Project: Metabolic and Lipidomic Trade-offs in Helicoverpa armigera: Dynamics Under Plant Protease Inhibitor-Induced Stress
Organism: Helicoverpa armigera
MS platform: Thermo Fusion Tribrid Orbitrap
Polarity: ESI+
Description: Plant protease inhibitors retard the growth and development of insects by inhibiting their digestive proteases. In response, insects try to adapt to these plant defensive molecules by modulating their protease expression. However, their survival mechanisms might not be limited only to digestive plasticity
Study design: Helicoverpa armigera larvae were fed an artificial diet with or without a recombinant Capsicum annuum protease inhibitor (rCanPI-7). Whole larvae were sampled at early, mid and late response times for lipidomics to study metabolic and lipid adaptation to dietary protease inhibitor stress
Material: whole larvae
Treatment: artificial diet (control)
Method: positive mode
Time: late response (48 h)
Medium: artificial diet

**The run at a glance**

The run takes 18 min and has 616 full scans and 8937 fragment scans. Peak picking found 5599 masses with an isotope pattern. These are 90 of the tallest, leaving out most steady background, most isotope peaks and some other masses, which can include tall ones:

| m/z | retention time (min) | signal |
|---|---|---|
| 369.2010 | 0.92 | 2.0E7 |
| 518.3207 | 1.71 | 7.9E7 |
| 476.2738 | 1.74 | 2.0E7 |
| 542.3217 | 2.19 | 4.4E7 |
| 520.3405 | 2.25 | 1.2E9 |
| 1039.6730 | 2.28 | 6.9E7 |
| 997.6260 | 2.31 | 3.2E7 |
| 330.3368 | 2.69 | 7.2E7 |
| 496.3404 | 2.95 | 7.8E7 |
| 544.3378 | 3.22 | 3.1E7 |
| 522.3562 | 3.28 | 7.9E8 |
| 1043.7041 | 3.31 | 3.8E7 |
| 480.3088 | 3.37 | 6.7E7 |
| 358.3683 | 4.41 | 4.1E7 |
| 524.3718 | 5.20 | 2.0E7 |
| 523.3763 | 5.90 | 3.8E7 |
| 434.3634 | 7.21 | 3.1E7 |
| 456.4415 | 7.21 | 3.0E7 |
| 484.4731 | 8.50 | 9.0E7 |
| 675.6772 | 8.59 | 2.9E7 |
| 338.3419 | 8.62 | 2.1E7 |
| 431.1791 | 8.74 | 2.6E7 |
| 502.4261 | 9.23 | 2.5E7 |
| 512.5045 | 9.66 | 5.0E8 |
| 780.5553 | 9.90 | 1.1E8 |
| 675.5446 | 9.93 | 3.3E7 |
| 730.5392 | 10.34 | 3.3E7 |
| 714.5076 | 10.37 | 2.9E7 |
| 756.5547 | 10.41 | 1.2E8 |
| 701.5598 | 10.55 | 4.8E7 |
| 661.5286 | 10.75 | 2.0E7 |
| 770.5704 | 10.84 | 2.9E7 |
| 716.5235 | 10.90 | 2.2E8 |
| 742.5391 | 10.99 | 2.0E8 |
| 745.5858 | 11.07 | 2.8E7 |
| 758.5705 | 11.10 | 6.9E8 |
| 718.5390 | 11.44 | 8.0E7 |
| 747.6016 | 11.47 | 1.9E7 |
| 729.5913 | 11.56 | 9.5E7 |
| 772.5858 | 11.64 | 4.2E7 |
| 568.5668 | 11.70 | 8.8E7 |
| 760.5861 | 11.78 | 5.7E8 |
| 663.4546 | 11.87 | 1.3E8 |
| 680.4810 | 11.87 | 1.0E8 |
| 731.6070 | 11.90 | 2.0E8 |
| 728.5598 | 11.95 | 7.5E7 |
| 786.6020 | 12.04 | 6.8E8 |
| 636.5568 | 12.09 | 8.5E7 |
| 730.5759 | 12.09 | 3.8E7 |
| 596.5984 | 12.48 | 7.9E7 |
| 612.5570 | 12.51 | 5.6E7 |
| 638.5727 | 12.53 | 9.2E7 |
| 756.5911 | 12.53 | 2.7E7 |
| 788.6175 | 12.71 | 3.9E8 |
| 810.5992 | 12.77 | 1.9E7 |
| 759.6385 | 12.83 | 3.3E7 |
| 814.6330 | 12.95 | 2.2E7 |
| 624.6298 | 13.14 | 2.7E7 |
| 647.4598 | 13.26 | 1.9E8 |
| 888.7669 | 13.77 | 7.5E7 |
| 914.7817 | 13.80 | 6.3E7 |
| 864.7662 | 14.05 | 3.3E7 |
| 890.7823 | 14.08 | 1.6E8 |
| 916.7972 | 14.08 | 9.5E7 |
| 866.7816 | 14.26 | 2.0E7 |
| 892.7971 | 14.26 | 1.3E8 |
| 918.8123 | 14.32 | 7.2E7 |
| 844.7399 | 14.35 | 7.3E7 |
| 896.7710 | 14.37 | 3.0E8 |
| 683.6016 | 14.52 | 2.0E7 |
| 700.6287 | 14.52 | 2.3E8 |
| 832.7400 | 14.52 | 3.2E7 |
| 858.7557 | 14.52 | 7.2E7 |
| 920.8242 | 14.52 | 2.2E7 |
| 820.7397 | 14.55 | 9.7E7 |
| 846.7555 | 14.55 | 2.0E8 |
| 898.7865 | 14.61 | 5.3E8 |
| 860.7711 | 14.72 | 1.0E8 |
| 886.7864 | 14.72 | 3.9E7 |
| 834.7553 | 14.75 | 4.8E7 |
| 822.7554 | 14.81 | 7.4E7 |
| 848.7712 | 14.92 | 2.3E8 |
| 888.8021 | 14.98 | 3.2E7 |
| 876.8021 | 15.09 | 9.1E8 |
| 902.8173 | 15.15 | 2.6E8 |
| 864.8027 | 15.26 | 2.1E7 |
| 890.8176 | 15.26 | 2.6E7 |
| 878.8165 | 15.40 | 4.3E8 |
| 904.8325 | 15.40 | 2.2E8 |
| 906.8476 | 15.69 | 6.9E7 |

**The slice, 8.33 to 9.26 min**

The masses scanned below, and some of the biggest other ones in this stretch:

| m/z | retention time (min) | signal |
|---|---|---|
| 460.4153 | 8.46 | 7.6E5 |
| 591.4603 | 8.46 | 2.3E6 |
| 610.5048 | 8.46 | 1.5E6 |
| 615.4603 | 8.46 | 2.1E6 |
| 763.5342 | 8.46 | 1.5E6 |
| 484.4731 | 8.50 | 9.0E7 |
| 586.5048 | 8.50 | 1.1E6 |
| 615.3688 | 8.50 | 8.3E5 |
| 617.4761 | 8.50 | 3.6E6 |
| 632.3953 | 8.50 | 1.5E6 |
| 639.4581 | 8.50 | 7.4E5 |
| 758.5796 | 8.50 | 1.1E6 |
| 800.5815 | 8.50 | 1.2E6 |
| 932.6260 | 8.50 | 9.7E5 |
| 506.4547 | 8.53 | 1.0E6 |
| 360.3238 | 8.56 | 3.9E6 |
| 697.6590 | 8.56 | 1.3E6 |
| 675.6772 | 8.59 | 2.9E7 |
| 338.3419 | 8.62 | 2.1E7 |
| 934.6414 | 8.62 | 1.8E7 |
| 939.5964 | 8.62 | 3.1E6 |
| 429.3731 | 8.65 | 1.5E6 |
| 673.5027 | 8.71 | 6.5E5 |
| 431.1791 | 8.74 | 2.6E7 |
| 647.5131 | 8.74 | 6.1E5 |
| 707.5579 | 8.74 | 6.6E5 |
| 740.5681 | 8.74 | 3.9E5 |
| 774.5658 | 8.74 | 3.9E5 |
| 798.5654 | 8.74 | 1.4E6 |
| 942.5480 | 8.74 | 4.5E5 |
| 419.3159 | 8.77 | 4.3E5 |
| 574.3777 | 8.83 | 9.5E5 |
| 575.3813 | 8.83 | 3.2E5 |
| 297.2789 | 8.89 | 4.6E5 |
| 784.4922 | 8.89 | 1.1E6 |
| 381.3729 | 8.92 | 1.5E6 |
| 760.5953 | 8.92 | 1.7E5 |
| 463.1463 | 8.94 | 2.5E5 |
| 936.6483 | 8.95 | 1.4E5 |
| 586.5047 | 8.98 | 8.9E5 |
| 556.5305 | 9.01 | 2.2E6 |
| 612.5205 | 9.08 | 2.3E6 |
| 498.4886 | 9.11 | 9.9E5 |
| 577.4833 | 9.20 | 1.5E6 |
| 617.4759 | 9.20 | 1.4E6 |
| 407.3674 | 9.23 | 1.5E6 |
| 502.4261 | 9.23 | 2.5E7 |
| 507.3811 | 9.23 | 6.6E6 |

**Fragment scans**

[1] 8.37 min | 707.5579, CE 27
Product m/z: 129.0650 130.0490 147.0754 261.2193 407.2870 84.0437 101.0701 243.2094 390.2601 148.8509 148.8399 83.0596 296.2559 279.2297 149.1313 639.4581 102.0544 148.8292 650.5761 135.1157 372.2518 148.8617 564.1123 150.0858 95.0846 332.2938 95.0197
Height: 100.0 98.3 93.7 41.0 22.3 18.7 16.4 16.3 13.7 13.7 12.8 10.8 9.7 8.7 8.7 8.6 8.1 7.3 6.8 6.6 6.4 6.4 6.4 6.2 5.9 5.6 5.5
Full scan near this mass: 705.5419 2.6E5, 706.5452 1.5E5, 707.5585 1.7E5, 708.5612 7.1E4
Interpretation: Tentative composition C41H75N2O7+. Confidence 0.59.
Peak assignments:
  83.0596: C4H7N2+
  84.0437: C4H6NO+
  95.0846: C7H11+
  101.0701: C4H9N2O+
  102.0544: C4H8NO2+
  129.0650: C5H9N2O2+
  130.0490: C5H8NO3+
  135.1157: C10H15+
  147.0754: C5H11N2O3+
  149.1313: C11H17+
  243.2094: C18H27+
  261.2193: C18H29O+
  279.2297: C18H31O2+
  296.2559: C18H34NO2+
  332.2938: C22H38NO+
  372.2518: C23H34NO3+
  390.2601: C23H36NO4+
  407.2870: C23H39N2O4+

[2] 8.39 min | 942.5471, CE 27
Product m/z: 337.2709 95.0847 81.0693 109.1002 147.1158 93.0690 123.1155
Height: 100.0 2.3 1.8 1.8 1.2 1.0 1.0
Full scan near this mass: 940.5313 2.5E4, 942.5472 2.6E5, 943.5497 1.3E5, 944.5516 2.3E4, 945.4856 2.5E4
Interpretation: Tentative composition C45H86NO15P2+. Another ion of the same compound would help confirm this. Confidence 0.89.
Peak assignments:
  337.2709: C21H37O3+

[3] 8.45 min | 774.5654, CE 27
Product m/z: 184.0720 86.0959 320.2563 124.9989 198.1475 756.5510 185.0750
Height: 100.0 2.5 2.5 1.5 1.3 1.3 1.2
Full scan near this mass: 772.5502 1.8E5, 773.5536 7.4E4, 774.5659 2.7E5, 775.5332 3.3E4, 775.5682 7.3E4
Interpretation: C42H81NO9P+; most likely C42H80NO9P as [M+H]+. No structure assigned. Confidence 0.85.
Peak assignments:
  184.0720: C5H15NO4P+

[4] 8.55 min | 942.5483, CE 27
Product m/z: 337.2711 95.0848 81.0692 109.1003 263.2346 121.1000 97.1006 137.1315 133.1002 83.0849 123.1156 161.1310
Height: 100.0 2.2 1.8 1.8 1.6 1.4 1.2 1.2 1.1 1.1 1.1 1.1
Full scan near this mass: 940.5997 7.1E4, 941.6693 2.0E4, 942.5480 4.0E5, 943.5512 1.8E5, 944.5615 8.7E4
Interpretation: Tentative composition C45H86NO15P2+. Another ion of the same compound would help confirm this. Confidence 0.89.
Peak assignments:
  337.2711: C21H37O3+

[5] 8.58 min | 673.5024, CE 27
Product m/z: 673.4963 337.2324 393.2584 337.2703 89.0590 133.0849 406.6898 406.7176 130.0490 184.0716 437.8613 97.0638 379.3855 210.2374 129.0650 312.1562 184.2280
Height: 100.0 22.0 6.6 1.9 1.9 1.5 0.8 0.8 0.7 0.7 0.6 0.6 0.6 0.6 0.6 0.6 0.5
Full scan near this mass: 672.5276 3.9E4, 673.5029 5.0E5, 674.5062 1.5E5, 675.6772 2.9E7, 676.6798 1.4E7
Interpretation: C39H70NaO7+; most likely C39H70O7 as [M+Na]+. No structure assigned. Confidence 0.75.
Peak assignments:
  337.2324: C18H34NaO4+
  337.2703: C19H38NaO3+
  393.2584: C21H38NaO5+
  673.4963: C39H70NaO7+ precursor

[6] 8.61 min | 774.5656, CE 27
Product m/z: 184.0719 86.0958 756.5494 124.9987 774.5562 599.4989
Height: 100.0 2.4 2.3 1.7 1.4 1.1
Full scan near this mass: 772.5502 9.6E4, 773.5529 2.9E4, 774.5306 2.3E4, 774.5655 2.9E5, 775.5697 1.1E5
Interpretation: Likely the lipid PC 34:2;O (C42H80NO9P, [M+H]+). Confidence 0.87.
Peak assignments:
  184.0719: C5H15NO4P+
  774.5562: C42H81NO9P+ precursor

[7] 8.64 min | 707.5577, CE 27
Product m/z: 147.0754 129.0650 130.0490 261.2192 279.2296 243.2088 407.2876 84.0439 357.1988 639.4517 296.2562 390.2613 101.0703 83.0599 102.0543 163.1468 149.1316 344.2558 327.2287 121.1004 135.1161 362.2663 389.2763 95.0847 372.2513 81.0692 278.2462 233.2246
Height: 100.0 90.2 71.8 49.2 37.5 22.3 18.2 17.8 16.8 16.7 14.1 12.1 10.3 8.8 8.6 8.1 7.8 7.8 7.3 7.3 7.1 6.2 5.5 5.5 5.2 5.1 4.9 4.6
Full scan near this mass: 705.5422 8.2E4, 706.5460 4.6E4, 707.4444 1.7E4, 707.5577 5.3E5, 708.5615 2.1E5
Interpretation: Tentative composition C41H75N2O7+. Confidence 0.59.
Peak assignments:
  81.0692: C6H9+
  83.0599: C4H7N2+
  84.0439: C4H6NO+
  95.0847: C7H11+
  101.0703: C4H9N2O+
  102.0543: C4H8NO2+
  121.1004: C9H13+
  129.0650: C5H9N2O2+
  130.0490: C5H8NO3+
  135.1161: C10H15+
  147.0754: C5H11N2O3+
  149.1316: C11H17+
  163.1468: C12H19+
  233.2246: C17H29+
  243.2088: C18H27+
  261.2192: C18H29O+
  278.2462: C18H32NO+
  279.2296: C18H31O2+
  296.2562: C18H34NO2+
  327.2287: C22H31O2+
  344.2558: C22H34NO2+
  357.1988: C17H29N2O6+
  362.2663: C22H36NO3+
  372.2513: C23H34NO3+
  389.2763: C23H37N2O3+
  390.2613: C23H36NO4+
  407.2876: C23H39N2O4+

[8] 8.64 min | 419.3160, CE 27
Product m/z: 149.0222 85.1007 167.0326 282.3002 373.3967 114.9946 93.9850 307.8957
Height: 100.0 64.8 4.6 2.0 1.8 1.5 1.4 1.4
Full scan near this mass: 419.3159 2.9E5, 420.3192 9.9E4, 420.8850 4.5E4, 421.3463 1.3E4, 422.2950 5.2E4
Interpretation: Tentatively Diisononyl phthalate, CC(C)CCCCCCOC(=O)c1ccccc1C(=O)OCCCCCCC(C)C or a related isomer (C26H42O4, [M+H]+). Confidence 0.52.
Peak assignments:
  85.1007: C6H13+
  149.0222: C8H5O3+
  167.0326: C8H7O4+

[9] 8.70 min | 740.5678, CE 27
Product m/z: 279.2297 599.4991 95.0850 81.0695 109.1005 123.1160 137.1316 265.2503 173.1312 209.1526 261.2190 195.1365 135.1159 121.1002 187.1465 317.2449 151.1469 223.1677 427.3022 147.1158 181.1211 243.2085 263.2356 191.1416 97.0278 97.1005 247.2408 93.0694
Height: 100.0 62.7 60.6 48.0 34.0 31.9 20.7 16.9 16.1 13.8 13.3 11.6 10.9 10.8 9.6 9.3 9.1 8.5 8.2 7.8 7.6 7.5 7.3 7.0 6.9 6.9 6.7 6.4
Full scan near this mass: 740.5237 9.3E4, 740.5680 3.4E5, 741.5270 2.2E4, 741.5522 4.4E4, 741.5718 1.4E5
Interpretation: The ion is best explained as C42H78NO9+.
Peak assignments:
  81.0695: C6H9+
  93.0694: C7H9+
  95.0850: C7H11+
  97.0278: C5H5O2+
  97.1005: C7H13+
  109.1005: C8H13+
  121.1002: C9H13+
  123.1160: C9H15+
  135.1159: C10H15+
  137.1316: C10H17+
  147.1158: C11H15+
  151.1469: C11H19+
  173.1312: C13H17+
  181.1211: C11H17O2+
  187.1465: C14H19+
  191.1416: C13H19O+
  195.1365: C12H19O2+
  209.1526: C13H21O2+
  223.1677: C14H23O2+
  243.2085: C18H27+
  247.2408: C18H31+
  261.2190: C18H29O+
  263.2356: C18H31O+
  265.2503: C18H33O+
  279.2297: C18H31O2+
  317.2449: C21H33O2+
  427.3022: C24H43O6+
  599.4991: C39H67O4+

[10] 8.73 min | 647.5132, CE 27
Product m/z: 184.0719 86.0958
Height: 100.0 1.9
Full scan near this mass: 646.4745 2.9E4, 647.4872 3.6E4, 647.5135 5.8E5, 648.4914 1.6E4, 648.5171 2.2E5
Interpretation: C35H72N2O6P+; most likely C35H71N2O6P as [M+H]+. No structure assigned. Confidence 1.00.
Peak assignments:
  184.0719: C5H15NO4P+

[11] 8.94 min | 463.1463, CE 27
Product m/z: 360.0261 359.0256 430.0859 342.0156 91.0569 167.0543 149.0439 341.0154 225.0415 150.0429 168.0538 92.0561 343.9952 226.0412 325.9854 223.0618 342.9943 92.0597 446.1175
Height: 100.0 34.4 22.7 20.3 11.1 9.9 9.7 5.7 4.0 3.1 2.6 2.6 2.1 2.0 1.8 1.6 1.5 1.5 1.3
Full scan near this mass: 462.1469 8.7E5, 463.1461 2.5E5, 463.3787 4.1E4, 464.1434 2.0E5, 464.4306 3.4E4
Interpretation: Likely siloxane background ion. A better scan would help confirm this. Confidence 0.93.

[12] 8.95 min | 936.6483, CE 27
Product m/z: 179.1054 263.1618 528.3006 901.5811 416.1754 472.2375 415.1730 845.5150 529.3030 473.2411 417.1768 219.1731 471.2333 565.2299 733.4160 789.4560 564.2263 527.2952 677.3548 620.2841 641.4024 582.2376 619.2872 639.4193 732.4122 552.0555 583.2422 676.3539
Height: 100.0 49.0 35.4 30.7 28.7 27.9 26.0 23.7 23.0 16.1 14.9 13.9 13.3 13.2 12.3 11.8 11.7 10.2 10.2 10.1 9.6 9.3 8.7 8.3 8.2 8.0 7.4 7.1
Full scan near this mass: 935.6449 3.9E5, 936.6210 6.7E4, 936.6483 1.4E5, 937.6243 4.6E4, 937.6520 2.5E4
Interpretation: Tentatively CC(C)(C)c1cc(CCC(=O)OCC(CO)(COC(=O)CCc2cc(C(C)(C)C)c(O)c(C(C)(C)C)c2)COC(=O)CCc2cc(C(C)(C)C)c(O)c(C(C)(C)C)c2)cc(C(C)(C)C)c1O (C56H84O10, [M+NH4]+). What was isolated is the M+2 isotope of that ion. Confidence 0.55.

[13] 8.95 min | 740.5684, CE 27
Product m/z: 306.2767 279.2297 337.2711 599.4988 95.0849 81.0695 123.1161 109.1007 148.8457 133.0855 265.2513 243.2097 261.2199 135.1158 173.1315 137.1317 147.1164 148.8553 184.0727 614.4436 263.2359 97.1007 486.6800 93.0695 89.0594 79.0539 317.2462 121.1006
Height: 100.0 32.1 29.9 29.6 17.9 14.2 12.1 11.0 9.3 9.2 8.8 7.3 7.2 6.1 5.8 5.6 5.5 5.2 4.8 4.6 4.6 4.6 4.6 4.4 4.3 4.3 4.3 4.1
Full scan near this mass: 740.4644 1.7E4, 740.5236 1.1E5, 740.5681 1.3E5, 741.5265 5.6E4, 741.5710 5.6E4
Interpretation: Tentative formulas, best first: C42H78NO9+, score 0.89. If right, neutral C42H77NO9, [M+H]+. Under C42H78NO9+: fragment formulas: 599.4988 C39H67O4+, 337.2711 C21H37O3+, 317.2462 C21H33O2+, 306.2767 C20H36NO+, 279.2297 C18H31O2+, 265.2513 C18H33O+, 263.2359 C18H31O+, 261.2199 C18H29O+, 243.2097 C18H27+, 173.1315 C13H17+, 147.1164 C11H15+, 137.1317 C10H17+, 135.1158 C10H15+, 123.1161 C9H15+, 121.1006 C9H13+, 109.1007 C8H13+, 97.1007 C7H13+, 95.0849 C7H11+, 93.0695 C7H9+, 81.0695 C6H9+, 79.0539 C6H7+. The spectrum may be mixed.

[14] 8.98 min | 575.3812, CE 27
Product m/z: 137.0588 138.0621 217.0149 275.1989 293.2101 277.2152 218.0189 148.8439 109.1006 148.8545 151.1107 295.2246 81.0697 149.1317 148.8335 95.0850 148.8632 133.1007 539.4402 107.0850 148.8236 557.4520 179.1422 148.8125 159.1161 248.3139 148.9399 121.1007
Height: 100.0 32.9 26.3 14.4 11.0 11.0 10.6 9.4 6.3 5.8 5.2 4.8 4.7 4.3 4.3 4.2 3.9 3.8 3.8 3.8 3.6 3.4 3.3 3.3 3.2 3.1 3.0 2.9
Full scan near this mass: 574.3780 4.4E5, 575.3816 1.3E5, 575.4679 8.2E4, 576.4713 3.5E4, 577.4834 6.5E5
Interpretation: C30H56NO7S+; most likely C30H52O7S as [M+NH4]+. No structure assigned. What was isolated is the M+1 isotope of that ion. Confidence 0.91.

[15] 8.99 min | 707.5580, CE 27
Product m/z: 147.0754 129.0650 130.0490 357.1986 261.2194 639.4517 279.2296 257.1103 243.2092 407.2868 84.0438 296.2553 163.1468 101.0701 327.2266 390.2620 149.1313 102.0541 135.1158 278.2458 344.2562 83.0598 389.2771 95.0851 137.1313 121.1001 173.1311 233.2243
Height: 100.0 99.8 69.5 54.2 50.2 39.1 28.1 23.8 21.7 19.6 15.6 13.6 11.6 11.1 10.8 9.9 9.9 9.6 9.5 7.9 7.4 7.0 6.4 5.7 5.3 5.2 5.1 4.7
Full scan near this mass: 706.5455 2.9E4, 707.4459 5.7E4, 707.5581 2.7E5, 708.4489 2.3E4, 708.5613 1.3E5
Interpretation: Tentative composition C41H75N2O7+. Confidence 0.59.
Peak assignments:
  83.0598: C4H7N2+
  84.0438: C4H6NO+
  95.0851: C7H11+
  101.0701: C4H9N2O+
  102.0541: C4H8NO2+
  121.1001: C9H13+
  129.0650: C5H9N2O2+
  130.0490: C5H8NO3+
  135.1158: C10H15+
  137.1313: C10H17+
  147.0754: C5H11N2O3+
  149.1313: C11H17+
  163.1468: C12H19+
  173.1311: C13H17+
  233.2243: C17H29+
  243.2092: C18H27+
  261.2194: C18H29O+
  278.2458: C18H32NO+
  279.2296: C18H31O2+
  327.2266: C17H31N2O4+
  344.2562: C22H34NO2+
  357.1986: C17H29N2O6+
  389.2771: C23H37N2O3+
  390.2620: C23H36NO4+
  407.2868: C23H39N2O4+

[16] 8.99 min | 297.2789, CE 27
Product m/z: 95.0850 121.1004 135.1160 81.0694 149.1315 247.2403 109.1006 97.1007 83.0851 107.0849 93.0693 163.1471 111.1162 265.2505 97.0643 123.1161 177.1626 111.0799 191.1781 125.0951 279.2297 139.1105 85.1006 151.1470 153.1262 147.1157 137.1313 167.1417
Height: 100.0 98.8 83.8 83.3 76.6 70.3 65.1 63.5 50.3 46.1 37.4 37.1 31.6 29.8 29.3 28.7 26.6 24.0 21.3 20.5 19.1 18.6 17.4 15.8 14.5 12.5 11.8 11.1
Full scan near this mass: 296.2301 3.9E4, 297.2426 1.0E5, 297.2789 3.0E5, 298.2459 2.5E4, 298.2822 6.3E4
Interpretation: C19H37O2+; most likely C19H36O2 as [M+H]+. No structure assigned. Confidence 0.94.
Peak assignments:
  81.0694: C6H9+
  83.0851: C6H11+
  85.1006: C6H13+
  93.0693: C7H9+
  95.0850: C7H11+
  97.0643: C6H9O+
  97.1007: C7H13+
  107.0849: C8H11+
  109.1006: C8H13+
  111.0799: C7H11O+
  111.1162: C8H15+
  121.1004: C9H13+
  123.1161: C9H15+
  125.0951: C8H13O+
  135.1160: C10H15+
  137.1313: C10H17+
  139.1105: C9H15O+
  147.1157: C11H15+
  149.1315: C11H17+
  151.1470: C11H19+
  153.1262: C10H17O+
  163.1471: C12H19+
  167.1417: C11H19O+
  247.2403: C18H31+
  265.2505: C18H33O+ (CH4O lost)

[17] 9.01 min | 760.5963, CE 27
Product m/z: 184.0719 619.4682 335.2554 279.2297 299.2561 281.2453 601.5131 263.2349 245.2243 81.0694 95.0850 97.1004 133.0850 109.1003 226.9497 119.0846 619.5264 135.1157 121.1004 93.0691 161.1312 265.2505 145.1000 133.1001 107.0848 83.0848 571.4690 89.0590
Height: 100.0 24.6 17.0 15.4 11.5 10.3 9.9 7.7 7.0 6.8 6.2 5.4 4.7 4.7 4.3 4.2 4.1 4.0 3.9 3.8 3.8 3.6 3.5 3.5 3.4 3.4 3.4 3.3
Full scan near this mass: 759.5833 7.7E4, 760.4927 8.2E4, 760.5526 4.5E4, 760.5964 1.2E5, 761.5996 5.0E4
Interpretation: Fragments with one fitting formula: 97.1004 C7H13+, 95.0850 C7H11+, 81.0694 C6H9+. The spectrum may be mixed.

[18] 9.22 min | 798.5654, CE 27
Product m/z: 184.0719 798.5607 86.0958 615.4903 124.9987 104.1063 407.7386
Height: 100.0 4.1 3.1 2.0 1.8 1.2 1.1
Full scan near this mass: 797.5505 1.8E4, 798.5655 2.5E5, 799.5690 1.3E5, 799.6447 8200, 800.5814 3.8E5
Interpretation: [M+H]+ of PC 36:4;O, C44H80NO9P. Confidence 0.98.
Peak assignments:
  184.0719: C5H15NO4P+
  798.5607: C44H81NO9P+ precursor

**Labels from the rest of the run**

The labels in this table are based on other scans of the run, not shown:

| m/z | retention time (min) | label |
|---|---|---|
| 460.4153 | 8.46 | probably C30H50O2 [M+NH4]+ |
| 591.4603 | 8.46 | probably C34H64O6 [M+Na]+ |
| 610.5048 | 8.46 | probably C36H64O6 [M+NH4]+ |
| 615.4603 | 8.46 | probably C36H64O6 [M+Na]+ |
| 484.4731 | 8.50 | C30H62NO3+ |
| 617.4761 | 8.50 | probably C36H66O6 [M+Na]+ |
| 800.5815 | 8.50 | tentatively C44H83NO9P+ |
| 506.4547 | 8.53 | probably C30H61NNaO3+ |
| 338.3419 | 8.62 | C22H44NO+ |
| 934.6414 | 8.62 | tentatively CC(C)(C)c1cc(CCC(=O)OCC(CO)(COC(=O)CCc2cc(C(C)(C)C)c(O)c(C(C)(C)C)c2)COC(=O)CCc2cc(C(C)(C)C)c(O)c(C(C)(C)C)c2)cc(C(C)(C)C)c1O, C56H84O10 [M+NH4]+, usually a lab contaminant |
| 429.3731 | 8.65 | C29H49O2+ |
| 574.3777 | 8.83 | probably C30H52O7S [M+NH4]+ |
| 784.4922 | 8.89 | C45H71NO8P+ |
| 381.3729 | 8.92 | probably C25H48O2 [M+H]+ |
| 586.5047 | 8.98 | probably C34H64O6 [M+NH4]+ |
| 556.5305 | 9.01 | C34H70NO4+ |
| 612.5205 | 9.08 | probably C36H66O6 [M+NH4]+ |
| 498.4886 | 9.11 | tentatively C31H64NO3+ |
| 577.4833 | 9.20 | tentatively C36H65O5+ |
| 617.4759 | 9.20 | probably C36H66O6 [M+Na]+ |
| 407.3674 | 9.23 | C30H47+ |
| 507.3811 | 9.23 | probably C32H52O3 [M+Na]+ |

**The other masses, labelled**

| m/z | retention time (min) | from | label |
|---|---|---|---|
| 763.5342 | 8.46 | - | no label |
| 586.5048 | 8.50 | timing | probably [M+NH4]+ of the molecule that gives 591.4603 (C34H64O6) |
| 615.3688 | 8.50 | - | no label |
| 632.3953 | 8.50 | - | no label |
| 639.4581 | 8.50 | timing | probably [M+2Na-H]+ of the molecule that gives 617.4761 (C36H66O6) |
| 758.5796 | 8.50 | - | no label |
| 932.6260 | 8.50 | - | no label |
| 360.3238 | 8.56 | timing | probably [M+Na]+ of the molecule that gives 338.3419 (C22H43NO) |
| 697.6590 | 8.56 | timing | probably [2M+Na]+ of the molecule that gives 338.3419 (C22H43NO) |
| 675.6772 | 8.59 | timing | probably [2M+H]+ of the molecule that gives 338.3419 (C22H43NO) |
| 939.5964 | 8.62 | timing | probably [M+Na]+ of the molecule that gives 934.6414 (C56H84O10), usually a lab contaminant |
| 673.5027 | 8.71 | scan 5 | probably C39H70O7 [M+Na]+ |
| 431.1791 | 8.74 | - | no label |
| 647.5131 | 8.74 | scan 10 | probably C35H71N2O6P [M+H]+ |
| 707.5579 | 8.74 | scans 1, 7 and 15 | tentatively C41H75N2O7+ |
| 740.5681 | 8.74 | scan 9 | C42H78NO9+ |
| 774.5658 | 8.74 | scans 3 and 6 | likely PC 34:2;O, C42H80NO9P [M+H]+ |
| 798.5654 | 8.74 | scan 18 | PC 36:4;O, C44H80NO9P [M+H]+ |
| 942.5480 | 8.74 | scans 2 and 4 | tentatively C45H86NO15P2+ |
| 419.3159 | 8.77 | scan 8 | tentatively Diisononyl phthalate or an isomer, C26H42O4 [M+H]+, usually a lab contaminant |
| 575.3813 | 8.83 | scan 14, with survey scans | probably an isotope peak of 574.3777 |
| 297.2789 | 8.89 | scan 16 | probably C19H36O2 [M+H]+ |
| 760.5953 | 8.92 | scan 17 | no label |
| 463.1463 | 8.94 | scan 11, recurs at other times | probably a siloxane background ion (perhaps background, or a peak's tail) |
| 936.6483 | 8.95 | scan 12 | perhaps an isotope peak of C56H88NO10+ |
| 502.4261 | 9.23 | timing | probably [M+NH4]+ of the molecule that gives 507.3811 (C32H52O3) |

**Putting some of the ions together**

- At 8.46 min, 2 masses probably come from one molecule, C34H64O6: 591.4603 [M+Na]+ and 586.5048 [M+NH4]+.
- At 8.50 min, 2 masses probably come from one molecule, C36H66O6: 617.4761 [M+Na]+ and 639.4581 [M+2Na-H]+.
- At 8.62 min, 2 masses probably come from one molecule, tentatively CC(C)(C)c1cc(CCC(=O)OCC(CO)(COC(=O)CCc2cc(C(C)(C)C)c(O)c(C(C)(C)C)c2)COC(=O)CCc2cc(C(C)(C)C)c(O)c(C(C)(C)C)c2)cc(C(C)(C)C)c1O (C56H84O10), usually a lab contaminant: 934.6414 [M+NH4]+ and 939.5964 [M+Na]+.
- At 8.62 min, 4 masses probably come from one molecule, C22H43NO: 338.3419 [M+H]+, 360.3238 [M+Na]+, 675.6772 [2M+H]+ and 697.6590 [2M+Na]+.
- At 9.23 min, 2 masses probably come from one molecule, C32H52O3: 507.3811 [M+Na]+ and 502.4261 [M+NH4]+.